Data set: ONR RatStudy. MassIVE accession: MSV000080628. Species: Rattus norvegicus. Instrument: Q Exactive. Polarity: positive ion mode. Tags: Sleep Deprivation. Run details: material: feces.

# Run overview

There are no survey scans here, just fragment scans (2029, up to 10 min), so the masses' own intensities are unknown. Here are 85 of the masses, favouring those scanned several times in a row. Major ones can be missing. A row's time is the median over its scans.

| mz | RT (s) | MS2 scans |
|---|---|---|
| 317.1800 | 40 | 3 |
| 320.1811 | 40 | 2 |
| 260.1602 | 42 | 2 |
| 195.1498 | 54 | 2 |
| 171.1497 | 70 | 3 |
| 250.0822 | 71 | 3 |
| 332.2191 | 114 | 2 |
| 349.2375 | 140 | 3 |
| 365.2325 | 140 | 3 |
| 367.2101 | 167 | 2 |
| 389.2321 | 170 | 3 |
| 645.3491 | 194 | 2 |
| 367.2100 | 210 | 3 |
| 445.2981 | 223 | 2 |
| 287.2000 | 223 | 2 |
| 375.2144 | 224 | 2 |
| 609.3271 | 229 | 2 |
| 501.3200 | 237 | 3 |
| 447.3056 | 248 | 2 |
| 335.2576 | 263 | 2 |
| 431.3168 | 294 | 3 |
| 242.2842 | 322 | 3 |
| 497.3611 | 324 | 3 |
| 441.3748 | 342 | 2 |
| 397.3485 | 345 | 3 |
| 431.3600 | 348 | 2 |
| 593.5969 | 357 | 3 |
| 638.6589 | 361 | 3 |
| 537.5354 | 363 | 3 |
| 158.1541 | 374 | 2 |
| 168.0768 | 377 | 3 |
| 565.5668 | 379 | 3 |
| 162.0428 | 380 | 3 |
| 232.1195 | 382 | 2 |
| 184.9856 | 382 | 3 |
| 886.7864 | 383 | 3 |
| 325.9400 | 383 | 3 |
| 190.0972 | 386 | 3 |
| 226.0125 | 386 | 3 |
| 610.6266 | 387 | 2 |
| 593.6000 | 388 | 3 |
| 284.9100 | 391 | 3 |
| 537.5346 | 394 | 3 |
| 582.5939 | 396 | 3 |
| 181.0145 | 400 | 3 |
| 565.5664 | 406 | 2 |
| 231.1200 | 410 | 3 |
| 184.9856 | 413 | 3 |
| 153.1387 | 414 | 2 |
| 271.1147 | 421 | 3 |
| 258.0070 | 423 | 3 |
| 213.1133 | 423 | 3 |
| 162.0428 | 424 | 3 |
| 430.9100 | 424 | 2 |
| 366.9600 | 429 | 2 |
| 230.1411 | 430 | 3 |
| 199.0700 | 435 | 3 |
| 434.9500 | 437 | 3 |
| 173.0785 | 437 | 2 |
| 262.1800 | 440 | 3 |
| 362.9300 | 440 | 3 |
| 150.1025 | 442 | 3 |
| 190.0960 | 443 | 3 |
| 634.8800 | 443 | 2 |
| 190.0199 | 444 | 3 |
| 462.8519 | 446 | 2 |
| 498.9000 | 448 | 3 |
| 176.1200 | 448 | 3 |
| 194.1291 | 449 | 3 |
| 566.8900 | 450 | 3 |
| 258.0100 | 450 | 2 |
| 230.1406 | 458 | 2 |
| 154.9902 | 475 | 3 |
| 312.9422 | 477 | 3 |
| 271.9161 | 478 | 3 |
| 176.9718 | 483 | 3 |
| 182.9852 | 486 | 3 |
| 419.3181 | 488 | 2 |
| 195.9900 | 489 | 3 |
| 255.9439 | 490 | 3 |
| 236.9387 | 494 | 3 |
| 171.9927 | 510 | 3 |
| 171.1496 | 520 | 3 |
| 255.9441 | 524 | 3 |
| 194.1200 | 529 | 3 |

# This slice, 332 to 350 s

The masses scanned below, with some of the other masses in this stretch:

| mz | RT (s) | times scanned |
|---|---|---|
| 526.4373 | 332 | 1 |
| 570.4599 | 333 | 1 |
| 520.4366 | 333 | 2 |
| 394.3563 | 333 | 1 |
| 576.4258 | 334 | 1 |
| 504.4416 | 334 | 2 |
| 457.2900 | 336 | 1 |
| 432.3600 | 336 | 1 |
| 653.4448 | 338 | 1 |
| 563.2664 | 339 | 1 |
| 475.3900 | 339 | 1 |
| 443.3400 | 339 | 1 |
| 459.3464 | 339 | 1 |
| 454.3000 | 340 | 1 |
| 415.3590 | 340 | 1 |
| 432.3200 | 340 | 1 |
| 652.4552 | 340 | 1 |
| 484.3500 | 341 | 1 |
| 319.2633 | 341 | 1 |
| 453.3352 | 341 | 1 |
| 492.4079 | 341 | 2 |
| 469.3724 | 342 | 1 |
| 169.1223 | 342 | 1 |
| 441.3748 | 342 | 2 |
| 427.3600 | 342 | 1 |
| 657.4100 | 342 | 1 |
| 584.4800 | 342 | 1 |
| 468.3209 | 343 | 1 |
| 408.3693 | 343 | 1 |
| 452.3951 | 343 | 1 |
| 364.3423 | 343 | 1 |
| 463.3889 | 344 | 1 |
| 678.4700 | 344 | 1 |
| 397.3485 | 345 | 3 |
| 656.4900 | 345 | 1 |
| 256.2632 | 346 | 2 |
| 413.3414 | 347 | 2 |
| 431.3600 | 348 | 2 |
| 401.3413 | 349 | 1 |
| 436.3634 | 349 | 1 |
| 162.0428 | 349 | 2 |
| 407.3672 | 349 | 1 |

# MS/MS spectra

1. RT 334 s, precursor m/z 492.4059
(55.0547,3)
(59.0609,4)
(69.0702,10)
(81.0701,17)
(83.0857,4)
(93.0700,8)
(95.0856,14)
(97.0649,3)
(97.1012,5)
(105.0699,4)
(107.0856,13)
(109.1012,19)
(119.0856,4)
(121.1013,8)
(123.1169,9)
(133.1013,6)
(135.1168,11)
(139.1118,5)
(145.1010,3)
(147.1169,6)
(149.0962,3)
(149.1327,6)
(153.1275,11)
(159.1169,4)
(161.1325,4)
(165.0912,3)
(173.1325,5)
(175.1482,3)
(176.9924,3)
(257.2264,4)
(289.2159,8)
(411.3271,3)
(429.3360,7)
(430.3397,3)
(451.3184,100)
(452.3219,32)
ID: Assigned product ions: 109.1012 C8H13+, 95.0856 C7H11+, 81.0701 C6H9+. C30H54NO4+; most likely C30H50O4 as [M+NH4]+. No structure assigned. Much of the strong signal is not assigned to this ion.

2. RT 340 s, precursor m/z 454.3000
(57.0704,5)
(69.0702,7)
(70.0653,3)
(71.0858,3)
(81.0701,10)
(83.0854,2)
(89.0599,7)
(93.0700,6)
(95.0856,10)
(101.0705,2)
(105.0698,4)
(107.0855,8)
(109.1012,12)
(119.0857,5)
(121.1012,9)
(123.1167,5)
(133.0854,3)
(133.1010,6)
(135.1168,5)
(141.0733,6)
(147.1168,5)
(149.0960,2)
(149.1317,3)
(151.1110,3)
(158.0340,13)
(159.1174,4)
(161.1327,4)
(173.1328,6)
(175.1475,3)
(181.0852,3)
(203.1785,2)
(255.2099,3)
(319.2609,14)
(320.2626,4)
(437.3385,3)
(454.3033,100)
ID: Fragments with one fitting formula: 121.1012 C9H13+, 109.1012 C8H13+, 107.0855 C8H11+, 95.0856 C7H11+, 81.0701 C6H9+. Formula: undetermined. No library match.

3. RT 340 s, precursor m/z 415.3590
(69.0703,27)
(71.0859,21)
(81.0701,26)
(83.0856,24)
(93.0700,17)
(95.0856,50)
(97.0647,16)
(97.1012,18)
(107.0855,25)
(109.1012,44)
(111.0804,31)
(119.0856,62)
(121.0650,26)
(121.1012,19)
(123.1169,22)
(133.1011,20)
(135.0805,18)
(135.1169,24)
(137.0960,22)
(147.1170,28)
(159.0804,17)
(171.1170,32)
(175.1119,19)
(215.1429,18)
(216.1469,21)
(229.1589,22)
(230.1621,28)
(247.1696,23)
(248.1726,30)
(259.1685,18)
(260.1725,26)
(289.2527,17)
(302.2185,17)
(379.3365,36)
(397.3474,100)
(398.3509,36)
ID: Precursor loses H2O to 397.3474, 2 H2O to 379.3365. Assigned product ions: 397.3474 C28H45O+, 119.0856 C9H11+, 109.1012 C8H13+, 95.0856 C7H11+. C28H47O2+; most likely C28H46O2 as [M+H]+. No structure assigned.

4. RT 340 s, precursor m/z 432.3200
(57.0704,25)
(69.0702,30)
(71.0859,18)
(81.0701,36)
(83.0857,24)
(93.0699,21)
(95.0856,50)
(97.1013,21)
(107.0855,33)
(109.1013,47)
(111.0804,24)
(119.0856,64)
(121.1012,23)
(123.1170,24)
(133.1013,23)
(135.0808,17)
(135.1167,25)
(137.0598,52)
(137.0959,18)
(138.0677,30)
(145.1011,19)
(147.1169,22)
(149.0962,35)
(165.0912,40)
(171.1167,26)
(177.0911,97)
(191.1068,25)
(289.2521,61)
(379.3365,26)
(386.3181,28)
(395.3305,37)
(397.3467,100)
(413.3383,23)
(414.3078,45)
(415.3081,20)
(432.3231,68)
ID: Precursor loses H2O to 414.3078. Fragments with one fitting formula: 119.0856 C9H11+, 109.1013 C8H13+, 107.0855 C8H11+, 95.0856 C7H11+, 81.0701 C6H9+. Formula: undetermined. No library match.

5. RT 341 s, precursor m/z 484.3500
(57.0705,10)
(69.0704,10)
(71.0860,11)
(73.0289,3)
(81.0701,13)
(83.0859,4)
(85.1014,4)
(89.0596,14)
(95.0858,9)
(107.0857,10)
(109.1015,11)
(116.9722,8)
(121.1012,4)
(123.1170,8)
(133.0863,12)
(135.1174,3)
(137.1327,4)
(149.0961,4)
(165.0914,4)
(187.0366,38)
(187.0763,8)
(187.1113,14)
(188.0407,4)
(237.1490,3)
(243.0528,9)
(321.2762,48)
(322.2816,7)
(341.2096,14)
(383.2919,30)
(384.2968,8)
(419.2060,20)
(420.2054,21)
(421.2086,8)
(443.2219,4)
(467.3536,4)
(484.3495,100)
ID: Fragments with one fitting formula: 109.1015 C8H13+, 107.0857 C8H11+, 89.0596 C4H9O2+, 81.0701 C6H9+, 71.0860 C5H11+. Formula: undetermined. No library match.

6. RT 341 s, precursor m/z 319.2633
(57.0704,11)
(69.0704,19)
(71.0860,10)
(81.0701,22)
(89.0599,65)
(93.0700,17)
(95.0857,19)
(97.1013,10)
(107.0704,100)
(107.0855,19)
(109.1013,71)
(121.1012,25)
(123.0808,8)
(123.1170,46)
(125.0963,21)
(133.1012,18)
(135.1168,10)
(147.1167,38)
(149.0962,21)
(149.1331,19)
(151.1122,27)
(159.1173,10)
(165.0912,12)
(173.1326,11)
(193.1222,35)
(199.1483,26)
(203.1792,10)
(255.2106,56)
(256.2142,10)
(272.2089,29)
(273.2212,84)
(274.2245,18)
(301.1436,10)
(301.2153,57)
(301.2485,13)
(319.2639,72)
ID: Precursor loses C2H6O to 273.2212. Assigned product ions: 273.2212 C19H29O+, 255.2106 C19H27+, 123.1170 C9H15+, 109.1013 C8H13+. C21H35O2+; most likely C21H34O2 as [M+H]+. No structure assigned.

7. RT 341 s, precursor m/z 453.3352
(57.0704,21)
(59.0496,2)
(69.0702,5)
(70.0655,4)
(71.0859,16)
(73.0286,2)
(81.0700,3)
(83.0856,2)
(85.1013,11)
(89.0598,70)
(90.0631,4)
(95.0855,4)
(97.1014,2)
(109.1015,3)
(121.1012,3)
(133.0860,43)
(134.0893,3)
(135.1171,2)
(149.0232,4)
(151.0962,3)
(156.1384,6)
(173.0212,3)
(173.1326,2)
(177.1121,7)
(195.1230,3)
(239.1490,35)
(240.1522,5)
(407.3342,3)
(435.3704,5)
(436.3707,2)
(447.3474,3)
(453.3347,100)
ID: C30H45O3+; most likely C30H44O3 as [M+H]+. No structure assigned. A better scan would help confirm this.

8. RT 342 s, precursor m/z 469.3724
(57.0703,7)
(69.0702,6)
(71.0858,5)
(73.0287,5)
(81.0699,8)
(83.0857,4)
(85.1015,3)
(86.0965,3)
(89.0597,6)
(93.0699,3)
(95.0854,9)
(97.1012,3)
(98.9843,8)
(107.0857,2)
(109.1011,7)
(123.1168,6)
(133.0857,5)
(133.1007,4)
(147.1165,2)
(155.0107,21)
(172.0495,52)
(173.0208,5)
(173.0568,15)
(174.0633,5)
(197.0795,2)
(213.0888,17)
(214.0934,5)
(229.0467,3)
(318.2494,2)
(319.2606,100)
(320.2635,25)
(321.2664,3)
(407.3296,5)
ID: Fragments with one fitting formula: 123.1168 C9H15+, 109.1011 C8H13+, 95.0854 C7H11+, 81.0699 C6H9+, 57.0703 C4H9+. Formula: undetermined. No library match.

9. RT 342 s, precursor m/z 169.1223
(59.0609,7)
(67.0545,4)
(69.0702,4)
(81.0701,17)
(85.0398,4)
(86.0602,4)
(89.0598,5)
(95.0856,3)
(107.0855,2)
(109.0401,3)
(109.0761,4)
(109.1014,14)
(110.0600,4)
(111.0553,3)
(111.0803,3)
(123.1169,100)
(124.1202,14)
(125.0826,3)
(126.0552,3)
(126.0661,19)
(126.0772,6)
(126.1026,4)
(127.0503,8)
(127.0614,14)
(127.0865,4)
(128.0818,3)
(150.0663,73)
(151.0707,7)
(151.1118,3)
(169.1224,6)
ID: Precursor loses CH2O2 to 123.1169, C2H4O2 to 109.1014. Best ion formula, uncertain: C10H17O2+. This spectrum alone may not be enough to confirm it.
Ranked candidates for C10H16O2 [M+H]+:
  Geranic acid, CC(C)=CCCC(C)=CC(=O)O 0.21
  CC1COC(=O)C2C(C)CCC12 0.06
  Chrysanthemic acid, CC(C)=CC1C(C(=O)O)C1(C)C 0.04
  none of these 0.69

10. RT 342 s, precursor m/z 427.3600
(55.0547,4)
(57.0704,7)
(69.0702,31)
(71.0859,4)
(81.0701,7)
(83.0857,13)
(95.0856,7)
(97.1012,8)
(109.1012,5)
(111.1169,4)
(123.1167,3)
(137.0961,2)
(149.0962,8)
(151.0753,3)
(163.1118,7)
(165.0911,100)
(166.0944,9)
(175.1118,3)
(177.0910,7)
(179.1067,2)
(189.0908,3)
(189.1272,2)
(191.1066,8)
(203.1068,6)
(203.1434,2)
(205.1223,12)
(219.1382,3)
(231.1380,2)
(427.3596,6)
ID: Peaks explained: 205.1223 C13H17O2+, 191.1066 C12H15O2+, 165.0911 C10H13O2+, 149.0962 C10H13O+, 83.0857 C6H11+, 69.0702 C5H9+. C29H47O2+; most likely C29H46O2 as [M+H]+. No structure assigned. Class: Prenol lipids.
Ranked candidates for C29H46O2 [M+H]+:
  CC(C)=CCCC(C)=CCCC(C)CCCC1(C)CCc2c(C)c(O)c(C)c(C)c2O1 0.49
  none of these 0.51

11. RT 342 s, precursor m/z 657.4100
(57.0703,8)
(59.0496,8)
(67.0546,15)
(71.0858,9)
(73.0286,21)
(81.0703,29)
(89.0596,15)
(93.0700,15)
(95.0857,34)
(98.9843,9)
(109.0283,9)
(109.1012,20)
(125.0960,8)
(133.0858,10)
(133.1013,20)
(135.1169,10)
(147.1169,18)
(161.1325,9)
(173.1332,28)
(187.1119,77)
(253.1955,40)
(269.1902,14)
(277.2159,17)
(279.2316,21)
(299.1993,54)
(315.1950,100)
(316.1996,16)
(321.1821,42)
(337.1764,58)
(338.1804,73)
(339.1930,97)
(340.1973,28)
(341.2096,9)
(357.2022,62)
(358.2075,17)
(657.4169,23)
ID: C40H58NaO6+; most likely C40H58O6 as [M+Na]+. No structure assigned. This ion alone may not settle the call.

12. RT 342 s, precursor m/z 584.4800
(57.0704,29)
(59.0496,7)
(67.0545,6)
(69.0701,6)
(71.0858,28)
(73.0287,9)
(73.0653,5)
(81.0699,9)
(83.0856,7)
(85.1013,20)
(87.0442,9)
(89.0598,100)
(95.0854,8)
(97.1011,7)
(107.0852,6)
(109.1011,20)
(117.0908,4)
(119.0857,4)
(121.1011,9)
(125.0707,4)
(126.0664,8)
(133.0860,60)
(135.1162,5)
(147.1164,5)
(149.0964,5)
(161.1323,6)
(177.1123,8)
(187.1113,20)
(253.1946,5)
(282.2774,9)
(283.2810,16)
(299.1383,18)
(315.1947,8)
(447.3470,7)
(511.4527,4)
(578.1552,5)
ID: Fragments with one fitting formula: 109.1011 C8H13+, 89.0598 C4H9O2+, 85.1013 C6H13+, 71.0858 C5H11+, 57.0704 C4H9+. Formula: undetermined. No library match.

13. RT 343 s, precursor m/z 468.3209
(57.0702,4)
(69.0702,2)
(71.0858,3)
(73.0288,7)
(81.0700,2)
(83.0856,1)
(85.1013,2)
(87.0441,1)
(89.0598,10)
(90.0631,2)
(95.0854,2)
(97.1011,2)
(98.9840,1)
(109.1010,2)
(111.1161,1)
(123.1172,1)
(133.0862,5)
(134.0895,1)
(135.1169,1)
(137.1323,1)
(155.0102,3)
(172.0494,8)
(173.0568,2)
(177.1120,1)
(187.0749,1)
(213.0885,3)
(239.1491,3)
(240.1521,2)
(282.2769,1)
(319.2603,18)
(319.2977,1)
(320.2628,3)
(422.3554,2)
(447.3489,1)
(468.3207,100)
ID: Fragments with one fitting formula: 89.0598 C4H9O2+, 85.1013 C6H13+, 73.0288 C3H5O2+, 71.0858 C5H11+, 57.0702 C4H9+. Formula: undetermined. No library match.

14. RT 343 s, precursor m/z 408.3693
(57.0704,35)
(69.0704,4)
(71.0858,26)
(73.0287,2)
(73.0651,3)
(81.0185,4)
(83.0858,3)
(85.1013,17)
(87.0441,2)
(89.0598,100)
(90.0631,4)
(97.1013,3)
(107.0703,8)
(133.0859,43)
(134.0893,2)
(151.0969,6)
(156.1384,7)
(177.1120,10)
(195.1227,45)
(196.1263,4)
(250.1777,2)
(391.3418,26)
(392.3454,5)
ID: Precursor loses NH3 to 391.3418. Fragment formulas: 195.1227 C8H19O5+, 57.0704 C4H9+. [M+NH4]+ of C22H46O5; a weak lead is 2-[2-[2-(2-tetradecoxyethoxy)ethoxy]ethoxy]ethanol, CCCCCCCCCCCCCCOCCOCCOCCOCCO or something close to it. Class: Organooxygen compounds.

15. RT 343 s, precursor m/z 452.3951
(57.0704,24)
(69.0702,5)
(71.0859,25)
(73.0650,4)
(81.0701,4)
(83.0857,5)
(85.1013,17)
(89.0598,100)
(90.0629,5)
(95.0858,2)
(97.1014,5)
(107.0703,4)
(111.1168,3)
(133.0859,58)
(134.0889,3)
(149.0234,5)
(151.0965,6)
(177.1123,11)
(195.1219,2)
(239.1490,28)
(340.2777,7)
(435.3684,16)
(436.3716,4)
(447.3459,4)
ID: Precursor loses NH3 to 435.3684. Peaks explained: 239.1490 C10H23O6+, 85.1013 C6H13+, 71.0859 C5H11+, 57.0704 C4H9+. [M+NH4]+ of C24H50O6; a weak lead is CCCCCCCCCCCCCCOCCOCCOCCOCCOCCO or something close to it. Class: Organooxygen compounds.

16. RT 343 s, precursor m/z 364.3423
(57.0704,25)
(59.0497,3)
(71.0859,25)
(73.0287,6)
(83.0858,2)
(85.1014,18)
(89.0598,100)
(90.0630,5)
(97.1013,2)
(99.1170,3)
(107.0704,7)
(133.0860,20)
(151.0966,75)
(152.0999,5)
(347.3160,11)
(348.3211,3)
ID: Precursor loses NH3 to 347.3160. Likely 2-[2-(2-tetradecoxyethoxy)ethoxy]ethanol, CCCCCCCCCCCCCCOCCOCCOCCO or a close isomer (C20H42O4, [M+NH4]+). Class: Organooxygen compounds.

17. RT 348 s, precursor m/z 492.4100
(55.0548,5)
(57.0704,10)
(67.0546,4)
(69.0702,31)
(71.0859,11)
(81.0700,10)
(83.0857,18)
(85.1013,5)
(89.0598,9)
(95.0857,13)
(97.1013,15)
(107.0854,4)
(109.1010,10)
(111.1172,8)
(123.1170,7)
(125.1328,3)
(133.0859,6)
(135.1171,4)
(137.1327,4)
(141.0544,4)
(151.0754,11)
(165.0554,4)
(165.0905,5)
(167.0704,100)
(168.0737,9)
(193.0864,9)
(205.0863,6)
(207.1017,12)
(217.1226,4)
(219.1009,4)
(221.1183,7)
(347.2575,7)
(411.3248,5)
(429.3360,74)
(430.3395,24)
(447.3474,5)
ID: Fragments with one fitting formula: 97.1013 C7H13+, 95.0857 C7H11+, 83.0857 C6H11+, 71.0859 C5H11+, 69.0702 C5H9+. Formula: undetermined. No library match.

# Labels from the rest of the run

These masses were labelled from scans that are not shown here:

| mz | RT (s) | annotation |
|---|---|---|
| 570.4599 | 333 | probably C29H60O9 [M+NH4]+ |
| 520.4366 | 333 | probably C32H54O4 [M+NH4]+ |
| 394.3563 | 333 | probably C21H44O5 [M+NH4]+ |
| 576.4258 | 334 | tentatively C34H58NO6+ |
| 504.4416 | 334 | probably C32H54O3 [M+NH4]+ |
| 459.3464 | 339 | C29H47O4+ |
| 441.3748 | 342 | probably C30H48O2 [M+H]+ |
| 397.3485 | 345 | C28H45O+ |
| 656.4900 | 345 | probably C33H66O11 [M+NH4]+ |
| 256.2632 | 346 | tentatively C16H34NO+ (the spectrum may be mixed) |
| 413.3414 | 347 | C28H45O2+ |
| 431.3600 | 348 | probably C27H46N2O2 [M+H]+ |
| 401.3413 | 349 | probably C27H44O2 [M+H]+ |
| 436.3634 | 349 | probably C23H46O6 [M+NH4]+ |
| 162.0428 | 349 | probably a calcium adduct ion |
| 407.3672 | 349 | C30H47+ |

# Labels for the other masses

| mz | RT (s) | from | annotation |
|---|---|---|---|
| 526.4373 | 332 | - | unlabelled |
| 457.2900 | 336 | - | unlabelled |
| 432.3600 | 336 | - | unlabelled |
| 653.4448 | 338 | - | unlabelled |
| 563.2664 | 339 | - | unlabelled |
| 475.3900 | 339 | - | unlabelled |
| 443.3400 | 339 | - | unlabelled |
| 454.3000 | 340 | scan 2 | unlabelled |
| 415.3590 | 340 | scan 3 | probably C28H46O2 [M+H]+ |
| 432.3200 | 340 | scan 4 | unlabelled |
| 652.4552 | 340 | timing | probably [M+NH4]+ of the molecule that gives 657.4100 (C40H58O6) |
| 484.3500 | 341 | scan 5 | unlabelled |
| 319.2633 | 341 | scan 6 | probably C21H34O2 [M+H]+ |
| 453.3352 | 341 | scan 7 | probably C30H44O3 [M+H]+ |
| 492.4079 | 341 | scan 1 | probably C30H50O4 [M+NH4]+ (the spectrum may be mixed) |
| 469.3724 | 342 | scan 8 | unlabelled |
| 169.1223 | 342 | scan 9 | tentatively C10H17O2+ |
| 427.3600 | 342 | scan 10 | probably C29H46O2 [M+H]+ |
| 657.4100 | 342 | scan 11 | probably C40H58O6 [M+Na]+ |
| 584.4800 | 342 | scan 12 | unlabelled |
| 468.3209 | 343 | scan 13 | unlabelled |
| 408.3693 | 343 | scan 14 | tentatively 2-[2-[2-(2-tetradecoxyethoxy)ethoxy]ethoxy]ethanol or an isomer, C22H46O5 [M+NH4]+, usually a lab contaminant |
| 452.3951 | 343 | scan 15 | tentatively CCCCCCCCCCCCCCOCCOCCOCCOCCOCCO or an isomer, C24H50O6 [M+NH4]+, usually a lab contaminant |
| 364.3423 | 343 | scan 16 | likely 2-[2-(2-tetradecoxyethoxy)ethoxy]ethanol or an isomer, C20H42O4 [M+NH4]+, usually a lab contaminant |
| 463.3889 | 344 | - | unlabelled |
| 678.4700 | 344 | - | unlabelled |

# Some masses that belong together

- At 342 s, 2 masses probably come from one molecule, C40H58O6: 657.4100 [M+Na]+ and 652.4552 [M+NH4]+.